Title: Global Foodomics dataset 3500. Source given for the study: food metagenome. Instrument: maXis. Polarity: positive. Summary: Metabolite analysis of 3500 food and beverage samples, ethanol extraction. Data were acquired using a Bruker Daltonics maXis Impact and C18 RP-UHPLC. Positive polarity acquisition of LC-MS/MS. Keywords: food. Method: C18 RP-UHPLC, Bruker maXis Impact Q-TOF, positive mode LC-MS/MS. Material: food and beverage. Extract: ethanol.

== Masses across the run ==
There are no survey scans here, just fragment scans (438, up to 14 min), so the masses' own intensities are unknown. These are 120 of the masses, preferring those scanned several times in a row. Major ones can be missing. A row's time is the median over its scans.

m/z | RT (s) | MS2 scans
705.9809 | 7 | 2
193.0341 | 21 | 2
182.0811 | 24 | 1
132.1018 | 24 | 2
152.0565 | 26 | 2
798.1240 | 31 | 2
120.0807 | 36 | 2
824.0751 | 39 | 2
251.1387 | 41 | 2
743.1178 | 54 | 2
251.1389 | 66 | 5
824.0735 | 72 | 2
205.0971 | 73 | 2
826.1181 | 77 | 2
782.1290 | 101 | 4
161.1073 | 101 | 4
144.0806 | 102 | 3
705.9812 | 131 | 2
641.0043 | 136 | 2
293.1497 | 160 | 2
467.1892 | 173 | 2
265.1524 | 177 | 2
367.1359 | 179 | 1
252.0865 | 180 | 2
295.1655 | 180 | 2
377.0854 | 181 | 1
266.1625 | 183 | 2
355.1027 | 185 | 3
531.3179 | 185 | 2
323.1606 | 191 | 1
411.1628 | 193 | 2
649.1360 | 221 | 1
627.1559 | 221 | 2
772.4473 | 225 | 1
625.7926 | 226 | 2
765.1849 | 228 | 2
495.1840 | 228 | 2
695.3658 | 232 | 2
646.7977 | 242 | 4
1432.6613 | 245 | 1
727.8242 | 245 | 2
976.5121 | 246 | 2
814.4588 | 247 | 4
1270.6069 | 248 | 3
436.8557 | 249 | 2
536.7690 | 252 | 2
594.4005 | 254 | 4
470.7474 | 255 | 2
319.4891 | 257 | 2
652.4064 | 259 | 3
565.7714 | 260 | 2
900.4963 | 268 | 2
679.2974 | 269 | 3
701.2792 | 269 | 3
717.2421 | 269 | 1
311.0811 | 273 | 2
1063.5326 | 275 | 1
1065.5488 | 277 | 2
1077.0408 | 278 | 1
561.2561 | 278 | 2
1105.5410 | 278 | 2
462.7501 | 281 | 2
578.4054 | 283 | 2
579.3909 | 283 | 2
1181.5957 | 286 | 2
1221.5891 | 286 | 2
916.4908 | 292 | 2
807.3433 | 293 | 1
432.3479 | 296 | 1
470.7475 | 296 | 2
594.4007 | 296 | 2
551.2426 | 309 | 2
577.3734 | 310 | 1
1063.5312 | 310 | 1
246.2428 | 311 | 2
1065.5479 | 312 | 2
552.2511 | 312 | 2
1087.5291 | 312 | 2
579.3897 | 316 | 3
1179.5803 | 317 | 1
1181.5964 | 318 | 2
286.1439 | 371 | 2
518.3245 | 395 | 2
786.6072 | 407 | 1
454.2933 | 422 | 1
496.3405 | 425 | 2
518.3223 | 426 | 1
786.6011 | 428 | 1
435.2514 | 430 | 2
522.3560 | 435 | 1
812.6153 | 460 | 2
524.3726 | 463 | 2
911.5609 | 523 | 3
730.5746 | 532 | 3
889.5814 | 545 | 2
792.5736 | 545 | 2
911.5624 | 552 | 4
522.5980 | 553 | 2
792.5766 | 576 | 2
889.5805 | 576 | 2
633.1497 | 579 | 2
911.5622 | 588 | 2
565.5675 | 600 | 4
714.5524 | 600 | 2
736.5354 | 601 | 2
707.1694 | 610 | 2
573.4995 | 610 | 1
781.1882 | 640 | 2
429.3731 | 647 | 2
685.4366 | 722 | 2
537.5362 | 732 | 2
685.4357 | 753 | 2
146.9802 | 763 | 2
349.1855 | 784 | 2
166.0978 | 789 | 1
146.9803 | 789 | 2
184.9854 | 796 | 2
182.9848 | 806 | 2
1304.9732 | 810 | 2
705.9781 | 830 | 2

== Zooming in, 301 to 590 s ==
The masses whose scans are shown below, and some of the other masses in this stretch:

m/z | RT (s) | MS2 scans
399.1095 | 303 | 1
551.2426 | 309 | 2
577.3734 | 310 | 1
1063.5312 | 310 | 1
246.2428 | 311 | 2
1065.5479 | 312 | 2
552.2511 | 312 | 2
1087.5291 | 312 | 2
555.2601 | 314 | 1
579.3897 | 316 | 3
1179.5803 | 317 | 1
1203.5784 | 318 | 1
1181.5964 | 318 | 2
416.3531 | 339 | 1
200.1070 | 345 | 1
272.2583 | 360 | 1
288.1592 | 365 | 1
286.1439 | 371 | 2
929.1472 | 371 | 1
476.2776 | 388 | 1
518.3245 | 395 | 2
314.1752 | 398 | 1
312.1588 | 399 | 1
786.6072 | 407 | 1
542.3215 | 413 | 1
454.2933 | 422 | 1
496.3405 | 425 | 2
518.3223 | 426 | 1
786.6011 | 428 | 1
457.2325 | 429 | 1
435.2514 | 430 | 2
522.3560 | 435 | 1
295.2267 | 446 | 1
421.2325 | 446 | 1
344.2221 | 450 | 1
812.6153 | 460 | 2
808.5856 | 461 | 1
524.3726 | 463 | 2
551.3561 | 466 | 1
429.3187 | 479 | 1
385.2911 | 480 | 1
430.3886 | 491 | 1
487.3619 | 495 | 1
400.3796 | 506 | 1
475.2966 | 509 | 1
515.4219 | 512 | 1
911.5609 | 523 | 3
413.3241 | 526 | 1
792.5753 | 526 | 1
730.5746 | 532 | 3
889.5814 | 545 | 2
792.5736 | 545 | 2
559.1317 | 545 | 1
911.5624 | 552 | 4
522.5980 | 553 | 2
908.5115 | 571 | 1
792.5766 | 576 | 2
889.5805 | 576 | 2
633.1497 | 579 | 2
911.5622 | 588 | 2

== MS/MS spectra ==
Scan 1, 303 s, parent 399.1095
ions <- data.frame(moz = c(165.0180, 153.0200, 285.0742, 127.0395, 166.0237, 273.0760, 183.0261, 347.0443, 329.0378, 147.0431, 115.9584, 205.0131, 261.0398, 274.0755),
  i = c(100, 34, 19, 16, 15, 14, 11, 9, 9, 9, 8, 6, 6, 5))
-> Low-mass fragments fit 127.0395 C6H7O3+. No confident formula. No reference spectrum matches.

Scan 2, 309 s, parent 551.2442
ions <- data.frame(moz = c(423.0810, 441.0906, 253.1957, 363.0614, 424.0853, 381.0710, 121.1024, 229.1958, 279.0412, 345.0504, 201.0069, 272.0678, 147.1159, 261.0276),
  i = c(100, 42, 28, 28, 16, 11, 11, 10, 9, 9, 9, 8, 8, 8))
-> Low-mass fragments fit 147.1159 C11H15+. No confident formula. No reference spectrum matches.

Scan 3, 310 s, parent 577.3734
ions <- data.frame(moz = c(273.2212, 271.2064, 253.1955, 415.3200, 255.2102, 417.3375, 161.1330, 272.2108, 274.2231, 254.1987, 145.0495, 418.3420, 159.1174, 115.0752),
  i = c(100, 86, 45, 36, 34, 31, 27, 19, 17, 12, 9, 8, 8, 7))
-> Composition C33H53O8+; not identified further.
Peak assignments: 115.0752 C6H11O2+ | 145.0495 C6H9O4+ | 159.1174 C12H15+ | 161.1330 C12H17+ | 253.1955 C19H25+ | 255.2102 C19H27+ | 271.2064 C19H27O+ | 273.2212 C19H29O+ | 415.3200 C27H43O3+ | 417.3375 C27H45O3+

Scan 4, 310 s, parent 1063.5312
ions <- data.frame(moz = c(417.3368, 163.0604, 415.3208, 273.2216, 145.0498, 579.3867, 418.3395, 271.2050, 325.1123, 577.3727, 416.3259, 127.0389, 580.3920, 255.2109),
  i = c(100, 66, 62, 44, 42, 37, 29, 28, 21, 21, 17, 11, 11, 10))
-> Tentatively CC(CCC1(O)OC2CC3C4CC=C5CC(OC6OC(CO)C(OC7OC(CO)C(O)C(O)C7OC7OC(CO)C(O)C(O)C7O)C(O)C6O)CCC5(C)C4CCC3(C)C2C1C)COC1OC(CO)C(O)C(O)C1O or a related isomer (C51H84O24, [M+H-H2O]+). Class: Steroids and steroid derivatives.
Peak assignments: 127.0389 C6H7O3+ | 145.0498 C6H9O4+ | 163.0604 C6H11O5+ | 255.2109 C19H27+ | 271.2050 C19H27O+ | 273.2216 C19H29O+ | 325.1123 C12H21O10+ | 415.3208 C27H43O3+ | 417.3368 C27H45O3+

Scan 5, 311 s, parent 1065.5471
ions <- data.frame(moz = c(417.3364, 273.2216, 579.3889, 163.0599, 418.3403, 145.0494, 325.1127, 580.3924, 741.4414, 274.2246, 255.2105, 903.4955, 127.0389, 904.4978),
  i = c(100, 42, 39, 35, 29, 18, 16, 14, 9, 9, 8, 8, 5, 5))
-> Level 2: Tomatoside A | C51H86O24 | [M+H-H2O]+ | C12C(CC3C4CCC5CC(OC6OC(CO)C(OC7OC(CO)C(O)C(O)C7OC7OC(CO)C(O)C(O)C7O)C(O)C6O)CCC5(C)C4CCC31C)OC(O)(CCC(C)COC1OC(CO)C(O)C(O)C1O)C2C Isomers are not excluded. Compound class: Lipids and lipid-like molecules > Steroids and steroid derivatives.
Peak assignments: 145.0494 C6H9O4+ | 163.0599 C6H11O5+ | 255.2105 C19H27+ | 273.2216 C19H29O+ | 325.1127 C12H21O10+ | 417.3364 C27H45O3+ | 741.4414 C39H65O13+

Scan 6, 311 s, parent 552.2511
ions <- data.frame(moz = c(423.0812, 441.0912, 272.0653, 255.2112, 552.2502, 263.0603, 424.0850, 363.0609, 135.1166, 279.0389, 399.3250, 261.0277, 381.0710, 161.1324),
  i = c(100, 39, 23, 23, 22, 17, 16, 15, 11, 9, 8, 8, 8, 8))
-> Low-mass fragments fit 161.1324 C12H17+, 135.1166 C10H15+. No confident formula. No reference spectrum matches.

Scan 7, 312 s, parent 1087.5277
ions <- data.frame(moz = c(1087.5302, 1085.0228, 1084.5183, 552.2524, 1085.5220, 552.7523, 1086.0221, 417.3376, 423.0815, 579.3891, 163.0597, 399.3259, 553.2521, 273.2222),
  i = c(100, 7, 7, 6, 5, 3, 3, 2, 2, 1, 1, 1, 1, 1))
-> Composition C51H84NaO23+; not identified further. This ion alone may not settle the call.

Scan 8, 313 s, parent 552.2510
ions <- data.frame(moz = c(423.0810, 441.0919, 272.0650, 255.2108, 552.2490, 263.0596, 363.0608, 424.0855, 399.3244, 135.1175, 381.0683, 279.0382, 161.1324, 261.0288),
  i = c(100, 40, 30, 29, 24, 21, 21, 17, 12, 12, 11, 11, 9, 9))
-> Low-mass fragments fit 161.1324 C12H17+. No confident formula. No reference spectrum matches.

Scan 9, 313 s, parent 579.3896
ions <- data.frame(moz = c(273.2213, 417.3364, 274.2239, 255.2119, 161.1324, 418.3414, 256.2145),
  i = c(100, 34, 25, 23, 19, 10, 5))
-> Likely Timosaponin a1, CC1CCC2(OC1)OC1CC3C4CCC5CC(OC6OC(CO)C(O)C(O)C6O)CCC5(C)C4CCC3(C)C1C2C or a close isomer (C33H54O8, [M+H]+).
Ranked candidates: 10% Timosaponin a1, CC1CCC2(OC1)OC1CC3C4CCC5CC(OC6OC(CO)C(O)C(O)C6O)CCC5(C)C4CCC3(C)C1C2C as [M+H]+ | 7% Asparagoside B, CC(CCC1(O)OC2CC3C4CCC5CC(O)CCC5(C)C4CCC3(C)C2C1C)COC1OC(CO)C(O)C(O)C1O as [M+H-H2O]+ | 83% none of these
Peak assignments: 161.1324 C12H17+ | 273.2213 C19H29O+ | 417.3364 C27H45O3+

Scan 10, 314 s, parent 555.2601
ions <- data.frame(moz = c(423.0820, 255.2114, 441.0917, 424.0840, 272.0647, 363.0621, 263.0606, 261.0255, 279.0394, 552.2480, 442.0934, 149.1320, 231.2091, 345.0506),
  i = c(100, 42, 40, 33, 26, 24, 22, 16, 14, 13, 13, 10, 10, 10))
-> Low-mass fragments fit 149.1320 C11H17+. No confident formula. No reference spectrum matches.

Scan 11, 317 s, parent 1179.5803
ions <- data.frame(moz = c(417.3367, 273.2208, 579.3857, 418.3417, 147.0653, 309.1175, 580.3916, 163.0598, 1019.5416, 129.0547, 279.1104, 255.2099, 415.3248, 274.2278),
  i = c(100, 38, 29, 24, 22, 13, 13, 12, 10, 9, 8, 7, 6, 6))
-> Tentatively Tigonin, CC1CCC2(OC1)OC1CC3C4CCC5CC(OC6OC(CO)C(OC7OC(CO)C(O)C(OC8OCC(O)C(O)C8O)C7OC7OC(CO)C(O)C(OC8OC(CO)C(O)C(O)C8O)C7O)C(O)C6O)CCC5(C)C4CCC3(C)C1C2C or a related isomer (C56H92O27, [M+H-H2O]+). Class: Steroids and steroid derivatives.
Peak assignments: 129.0547 C6H9O3+ | 147.0653 C6H11O4+ | 163.0598 C6H11O5+ | 255.2099 C19H27+ | 273.2208 C19H29O+ | 309.1175 C12H21O9+ | 417.3367 C27H45O3+

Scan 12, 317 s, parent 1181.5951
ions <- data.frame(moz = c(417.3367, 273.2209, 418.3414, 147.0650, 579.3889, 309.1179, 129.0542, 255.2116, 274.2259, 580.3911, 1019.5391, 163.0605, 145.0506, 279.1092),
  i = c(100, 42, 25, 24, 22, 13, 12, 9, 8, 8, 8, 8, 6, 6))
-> Composition C56H93O26+; not identified further. Class: Steroids and steroid derivatives.
Peak assignments: 129.0542 C6H9O3+ | 147.0650 C6H11O4+ | 163.0605 C6H11O5+ | 255.2116 C19H27+ | 273.2209 C19H29O+ | 309.1179 C12H21O9+ | 417.3367 C27H45O3+ | 1019.5391 C50H83O21+

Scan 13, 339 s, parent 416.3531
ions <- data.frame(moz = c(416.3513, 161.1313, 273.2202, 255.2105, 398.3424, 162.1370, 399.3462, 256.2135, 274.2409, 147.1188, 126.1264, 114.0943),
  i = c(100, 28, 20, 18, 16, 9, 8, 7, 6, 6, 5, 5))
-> Best ion formula, uncertain: C27H46NO2+. This spectrum alone may not be enough to confirm it.
Ranked candidates for C27H45NO2 [M+H]+: 34% Tomatidine, CC1CCC2(NC1)OC1CC3C4CCC5CC(O)CCC5(C)C4CCC3(C)C1C2C | 3% Teinemine, CC1CCC(C(C)C2C(O)CC3C4CC=C5CC(O)CCC5(C)C4CCC32C)NC1 | 63% none of these
Peak assignments: 161.1313 C12H17+ | 255.2105 C19H27+ | 273.2202 C19H29O+ | 398.3424 C27H44NO+ (loss of H2O) | 416.3513 C27H46NO2+ precursor

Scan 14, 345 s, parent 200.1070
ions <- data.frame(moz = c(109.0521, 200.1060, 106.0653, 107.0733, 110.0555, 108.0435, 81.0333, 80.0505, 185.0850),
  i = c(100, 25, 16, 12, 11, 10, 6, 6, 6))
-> Tentatively 3-(4-methylanilino)phenol, Cc1ccc(Nc2cccc(O)c2)cc1 or a related isomer (C13H13NO, [M+H]+). Class: Benzene and substituted derivatives.
Peak assignments: 81.0333 C5H5O+ | 106.0653 C7H8N+ (loss of C6H6O) | 107.0733 C7H9N+• | 108.0435 C6H6NO+ (loss of C7H8) | 109.0521 C6H7NO+• | 200.1060 C13H14NO+ precursor

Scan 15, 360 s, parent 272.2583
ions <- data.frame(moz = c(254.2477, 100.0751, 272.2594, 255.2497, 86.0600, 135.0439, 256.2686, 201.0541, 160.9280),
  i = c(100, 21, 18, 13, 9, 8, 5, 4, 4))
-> Ion C16H34NO2+, likely [M+H]+ of C16H33NO2; structure open.
Ranked candidates for C16H33NO2 [M+H]+: 11% CCCCCCCCCCCCN1CCOC(O)C1 (in silico) | 89% none of these
Peak assignments: 86.0600 C4H8NO+ | 100.0751 C5H10NO+ | 254.2477 C16H32NO+ (loss of H2O) | 272.2594 C16H34NO2+ precursor

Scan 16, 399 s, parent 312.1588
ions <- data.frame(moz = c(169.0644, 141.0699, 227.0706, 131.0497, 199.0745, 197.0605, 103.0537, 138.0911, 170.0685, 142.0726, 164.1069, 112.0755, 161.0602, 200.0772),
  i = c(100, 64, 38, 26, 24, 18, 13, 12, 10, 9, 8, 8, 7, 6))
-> Likely Piperettine, O=C(C=CC=CC=Cc1ccc2c(c1)OCO2)N1CCCCC1 (C19H21NO3, [M+H]+). Class: Benzodioxoles.
Ranked candidates for C19H21NO3 [M+H]+: 71% Piperettine, O=C(C=CC=CC=Cc1ccc2c(c1)OCO2)N1CCCCC1 | 29% none of these
Peak assignments: 103.0537 C8H7+ | 112.0755 C6H10NO+ (*C(=O)N1CCCCC1) | 131.0497 C9H7O+ | 138.0911 C8H12NO+ (*C=CC(=O)N1CCCCC1) | 141.0699 C11H9+ | 161.0602 C10H9O2+ | 164.1069 C10H14NO+ (*C=CC=CC(=O)N1CCCCC1) | 169.0644 C12H9O+ | 199.0745 C13H11O2+ (*C=CC=CC=Cc1ccc2c(c1)OCO2) | 227.0706 C14H11O3+ (*C(=O)C=CC=CC=Cc1ccc2c(c1)OCO2)

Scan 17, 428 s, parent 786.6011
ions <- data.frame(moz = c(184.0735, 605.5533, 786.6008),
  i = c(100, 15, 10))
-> Composition C44H85NO8P+; not identified further. Class: Glycerophospholipids.
Peak assignments: 184.0735 C5H15NO4P+ | 605.5533 C42H71NO+• | 786.6008 C44H85NO8P+ precursor

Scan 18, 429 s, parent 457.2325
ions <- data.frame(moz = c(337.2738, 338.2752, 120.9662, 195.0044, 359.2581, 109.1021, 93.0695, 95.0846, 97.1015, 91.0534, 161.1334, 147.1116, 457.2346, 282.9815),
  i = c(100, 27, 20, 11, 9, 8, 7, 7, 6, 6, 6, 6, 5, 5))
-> Best ion formula, uncertain: C21H39NaO7P+. This spectrum alone may not be enough to confirm it.

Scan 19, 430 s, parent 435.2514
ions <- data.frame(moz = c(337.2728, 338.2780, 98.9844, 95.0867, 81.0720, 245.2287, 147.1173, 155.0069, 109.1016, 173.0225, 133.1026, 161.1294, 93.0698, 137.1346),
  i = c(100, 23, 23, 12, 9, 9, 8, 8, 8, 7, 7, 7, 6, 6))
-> A weak lead: LPA 18:2, C21H39O7P, [M+H]+.
Peak assignments: 93.0698 C7H9+ | 98.9844 H4O4P+ | 109.1016 C8H13+ | 147.1173 C11H15+ | 337.2728 C21H37O3+ (loss of H3PO4)

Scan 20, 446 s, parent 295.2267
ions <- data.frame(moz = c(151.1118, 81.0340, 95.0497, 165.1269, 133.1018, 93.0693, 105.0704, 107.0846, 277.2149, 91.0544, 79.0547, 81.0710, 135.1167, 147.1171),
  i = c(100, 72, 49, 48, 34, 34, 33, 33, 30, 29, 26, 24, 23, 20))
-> A weak lead: FA 18:3;O, C18H30O3, [M+H]+.
Peak assignments: 79.0547 C6H7+ | 81.0340 C5H5O+ | 91.0544 C7H7+ | 93.0693 C7H9+ | 95.0497 C6H7O+ | 105.0704 C8H9+ | 107.0846 C8H11+ | 133.1018 C10H13+ | 135.1167 C10H15+ | 147.1171 C11H15+ | 151.1118 C10H15O+ | 165.1269 C11H17O+ | 277.2149 C18H29O2+ (loss of H2O)

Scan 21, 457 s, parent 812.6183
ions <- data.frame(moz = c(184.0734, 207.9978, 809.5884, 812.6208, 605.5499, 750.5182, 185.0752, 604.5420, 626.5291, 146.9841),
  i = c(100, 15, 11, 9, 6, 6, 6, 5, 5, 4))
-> Ion C46H87NO8P+, likely [M+H]+ of C46H86NO8P; structure open. Class: Glycerophospholipids.
Peak assignments: 146.9841 C4H4O4P+ | 184.0734 C5H15NO4P+ | 604.5420 C35H75NO4P+ | 605.5499 C39H73O4+ | 626.5291 C37H73NO4P+ | 812.6208 C46H87NO8P+ precursor

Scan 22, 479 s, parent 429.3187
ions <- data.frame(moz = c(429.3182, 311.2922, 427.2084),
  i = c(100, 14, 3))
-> Best ion formula, uncertain: C24H45O6+. A better scan would help confirm this.

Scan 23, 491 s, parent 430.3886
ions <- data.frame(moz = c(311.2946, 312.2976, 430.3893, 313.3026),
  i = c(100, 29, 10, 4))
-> Tentatively bis(2-hydroxyethyl)-methyl-(2-octadecanoyloxyethyl)azanium, CCCCCCCCCCCCCCCCCC(=O)OCC[N+](C)(CCO)CCO or a related isomer (C25H52NO4, [M]+).
Peak assignments: 311.2946 C20H39O2+ | 430.3893 C25H52NO4+ precursor

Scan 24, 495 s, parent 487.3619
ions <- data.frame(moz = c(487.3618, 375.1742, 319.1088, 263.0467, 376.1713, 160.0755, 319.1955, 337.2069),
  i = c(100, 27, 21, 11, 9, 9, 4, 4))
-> Best ion formula, uncertain: C25H52NaO7+. This ion alone may not settle the call.

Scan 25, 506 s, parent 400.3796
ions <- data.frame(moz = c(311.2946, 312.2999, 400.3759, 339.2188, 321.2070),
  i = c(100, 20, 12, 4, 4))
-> Best ion formula, uncertain: C24H50NO3+.
Ranked candidates for C24H50NO3 [M]+: 45% 2-hydroxyethyl-dimethyl-(2-octadecanoyloxyethyl)azanium, CCCCCCCCCCCCCCCCCC(=O)OCC[N+](C)(C)CCO | 55% none of these
Peak assignments: 311.2946 C20H39O2+ (loss of C4H11NO) | 400.3759 C24H50NO3+ precursor

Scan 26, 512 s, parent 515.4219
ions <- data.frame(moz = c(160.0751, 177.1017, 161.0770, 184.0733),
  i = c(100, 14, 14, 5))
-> Composition C32H55N2O3+; not identified further. Class: Indoles and derivatives.
Peak assignments: 160.0751 C10H10NO+ | 177.1017 C10H13N2O+

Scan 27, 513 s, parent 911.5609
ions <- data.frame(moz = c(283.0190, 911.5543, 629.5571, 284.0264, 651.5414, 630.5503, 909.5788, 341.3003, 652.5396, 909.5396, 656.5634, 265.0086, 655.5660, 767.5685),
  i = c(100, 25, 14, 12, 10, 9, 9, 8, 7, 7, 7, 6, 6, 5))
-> Ion C47H85NaO13P+, likely [M+Na]+ of C47H85O13P; structure open. Class: Glycerophospholipids.
Peak assignments: 265.0086 C6H11NaO8P+ | 283.0190 C6H13NaO9P+ | 655.5660 C43H75O4+ | 911.5543 C47H85NaO13P+ precursor

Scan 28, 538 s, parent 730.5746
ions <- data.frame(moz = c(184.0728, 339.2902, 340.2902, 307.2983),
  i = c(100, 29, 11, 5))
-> Composition C41H81NO7P+; not identified further. Class: Glycerophospholipids.
Peak assignments: 184.0728 C5H15NO4P+ | 307.2983 C21H39O+ | 339.2902 C21H39O3+

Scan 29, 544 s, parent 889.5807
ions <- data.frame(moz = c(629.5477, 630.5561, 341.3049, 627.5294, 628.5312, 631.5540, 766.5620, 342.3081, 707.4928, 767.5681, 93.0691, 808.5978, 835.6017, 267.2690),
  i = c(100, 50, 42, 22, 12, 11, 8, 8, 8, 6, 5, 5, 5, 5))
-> Ion C47H86O13P+, likely [M+H]+ of C47H85O13P; structure open. Class: Glycerophospholipids.
Peak assignments: 93.0691 C7H9+ | 267.2690 C18H35O+ | 341.3049 C21H41O3+ | 629.5477 C41H73O4+ | 630.5561 C41H74O4+• | 767.5681 C44H79O10+

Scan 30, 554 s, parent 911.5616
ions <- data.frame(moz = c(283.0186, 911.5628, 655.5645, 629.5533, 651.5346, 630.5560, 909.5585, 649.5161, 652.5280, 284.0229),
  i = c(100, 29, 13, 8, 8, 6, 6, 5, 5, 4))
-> [M+Na]+ of PI 38:3, C47H85O13P.
Peak assignments: 283.0186 C6H13NaO9P+

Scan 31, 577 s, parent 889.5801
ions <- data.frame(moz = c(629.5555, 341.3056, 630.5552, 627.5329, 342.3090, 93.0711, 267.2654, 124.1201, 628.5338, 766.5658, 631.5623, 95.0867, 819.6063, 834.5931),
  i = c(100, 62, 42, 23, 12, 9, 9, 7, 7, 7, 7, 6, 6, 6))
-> Composition C47H86O13P+; not identified further. Class: Glycerophospholipids.
Peak assignments: 341.3056 C21H41O3+ | 627.5329 C41H71O4+ | 630.5552 C41H74O4+•

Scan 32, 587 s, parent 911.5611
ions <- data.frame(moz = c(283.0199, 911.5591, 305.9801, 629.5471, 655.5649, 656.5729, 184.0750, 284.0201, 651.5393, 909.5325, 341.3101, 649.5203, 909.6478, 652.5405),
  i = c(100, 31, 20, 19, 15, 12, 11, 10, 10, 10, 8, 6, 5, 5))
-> Ion C47H85NaO13P+, likely [M+Na]+ of C47H85O13P; structure open. Class: Glycerophospholipids.
Peak assignments: 651.5393 C36H75O9+ | 911.5591 C47H85NaO13P+ precursor

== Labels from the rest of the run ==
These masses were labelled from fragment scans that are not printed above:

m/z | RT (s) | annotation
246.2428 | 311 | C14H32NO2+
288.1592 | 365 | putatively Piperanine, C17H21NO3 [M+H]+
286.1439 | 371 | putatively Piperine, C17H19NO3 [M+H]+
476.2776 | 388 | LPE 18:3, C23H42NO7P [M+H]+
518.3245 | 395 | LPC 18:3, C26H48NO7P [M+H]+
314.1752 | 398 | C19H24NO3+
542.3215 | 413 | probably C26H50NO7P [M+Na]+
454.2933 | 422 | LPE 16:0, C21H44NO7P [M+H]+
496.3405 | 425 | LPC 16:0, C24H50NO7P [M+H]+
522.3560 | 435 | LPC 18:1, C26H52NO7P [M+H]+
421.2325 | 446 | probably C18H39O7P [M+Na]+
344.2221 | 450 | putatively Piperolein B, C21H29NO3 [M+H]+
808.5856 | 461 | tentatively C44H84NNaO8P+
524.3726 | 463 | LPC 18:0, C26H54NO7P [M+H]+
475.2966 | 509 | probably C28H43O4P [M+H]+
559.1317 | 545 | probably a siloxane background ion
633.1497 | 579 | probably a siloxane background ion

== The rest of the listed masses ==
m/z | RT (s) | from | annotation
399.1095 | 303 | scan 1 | unknown
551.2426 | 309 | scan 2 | unknown
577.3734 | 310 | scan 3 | C33H53O8+
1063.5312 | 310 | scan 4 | tentatively CC(CCC1(O)OC2CC3C4CC=C5CC(OC6OC(CO)C(OC7OC(CO)C(O)C(O)C7OC7OC(CO)C(O)C(O)C7O)C(O)C6O)CCC5(C)C4CCC3(C)C2C1C)COC1OC(CO)C(O)C(O)C1O or an isomer, C51H84O24 [M+H-H2O]+
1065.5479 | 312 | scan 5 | putatively Tomatoside A or an isomer, C51H86O24 [M+H-H2O]+
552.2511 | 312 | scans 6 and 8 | unknown
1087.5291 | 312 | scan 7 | probably C51H84NaO23+
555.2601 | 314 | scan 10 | unknown
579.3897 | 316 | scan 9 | likely Timosaponin a1 or an isomer, C33H54O8 [M+H]+
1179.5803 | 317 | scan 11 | tentatively Tigonin or an isomer, C56H92O27 [M+H-H2O]+
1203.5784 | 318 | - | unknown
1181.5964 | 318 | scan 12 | C56H93O26+
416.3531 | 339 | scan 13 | tentatively C27H46NO2+
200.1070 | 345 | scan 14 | tentatively 3-(4-methylanilino)phenol or an isomer, C13H13NO [M+H]+
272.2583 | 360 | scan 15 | probably C16H33NO2 [M+H]+
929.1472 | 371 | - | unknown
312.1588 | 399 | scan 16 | likely Piperettine, C19H21NO3 [M+H]+
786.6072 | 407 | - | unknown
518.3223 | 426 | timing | probably [M+Na]+ of the molecule that gives 496.3405 (LPC 16:0)
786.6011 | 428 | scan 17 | C44H85NO8P+
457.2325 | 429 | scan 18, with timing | probably [M+Na]+ of the molecule that gives 435.2514 (tentatively LPA 18:2)
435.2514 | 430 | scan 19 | tentatively LPA 18:2, C21H39O7P [M+H]+
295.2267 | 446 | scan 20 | tentatively FA 18:3;O, C18H30O3 [M+H]+
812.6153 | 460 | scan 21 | probably C46H86NO8P [M+H]+
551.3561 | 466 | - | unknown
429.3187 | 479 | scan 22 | tentatively C24H45O6+
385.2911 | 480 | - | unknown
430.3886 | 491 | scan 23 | tentatively bis(2-hydroxyethyl)-methyl-(2-octadecanoyloxyethyl)azanium or an isomer, C25H52NO4 [M]+, usually a lab contaminant
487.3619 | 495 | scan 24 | tentatively C25H52NaO7+
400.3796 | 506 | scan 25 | tentatively C24H50NO3+
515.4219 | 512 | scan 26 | C32H55N2O3+
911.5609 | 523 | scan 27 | probably C47H85O13P [M+Na]+
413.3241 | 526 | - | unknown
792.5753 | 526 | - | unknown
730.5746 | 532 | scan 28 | C41H81NO7P+
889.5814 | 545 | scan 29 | probably C47H85O13P [M+H]+
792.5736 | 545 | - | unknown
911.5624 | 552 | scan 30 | PI 38:3, C47H85O13P [M+Na]+
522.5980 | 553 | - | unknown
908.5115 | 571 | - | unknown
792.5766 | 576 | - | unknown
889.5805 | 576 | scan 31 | C47H86O13P+
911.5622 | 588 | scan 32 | probably C47H85O13P [M+Na]+

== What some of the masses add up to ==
- At 425 s, 2 masses probably come from one molecule, LPC 16:0 (C24H50NO7P): 496.3405 [M+H]+ and 518.3223 [M+Na]+.
- At 430 s, 2 masses probably come from one molecule, tentatively LPA 18:2 (C21H39O7P): 435.2514 [M+H]+ and 457.2325 [M+Na]+.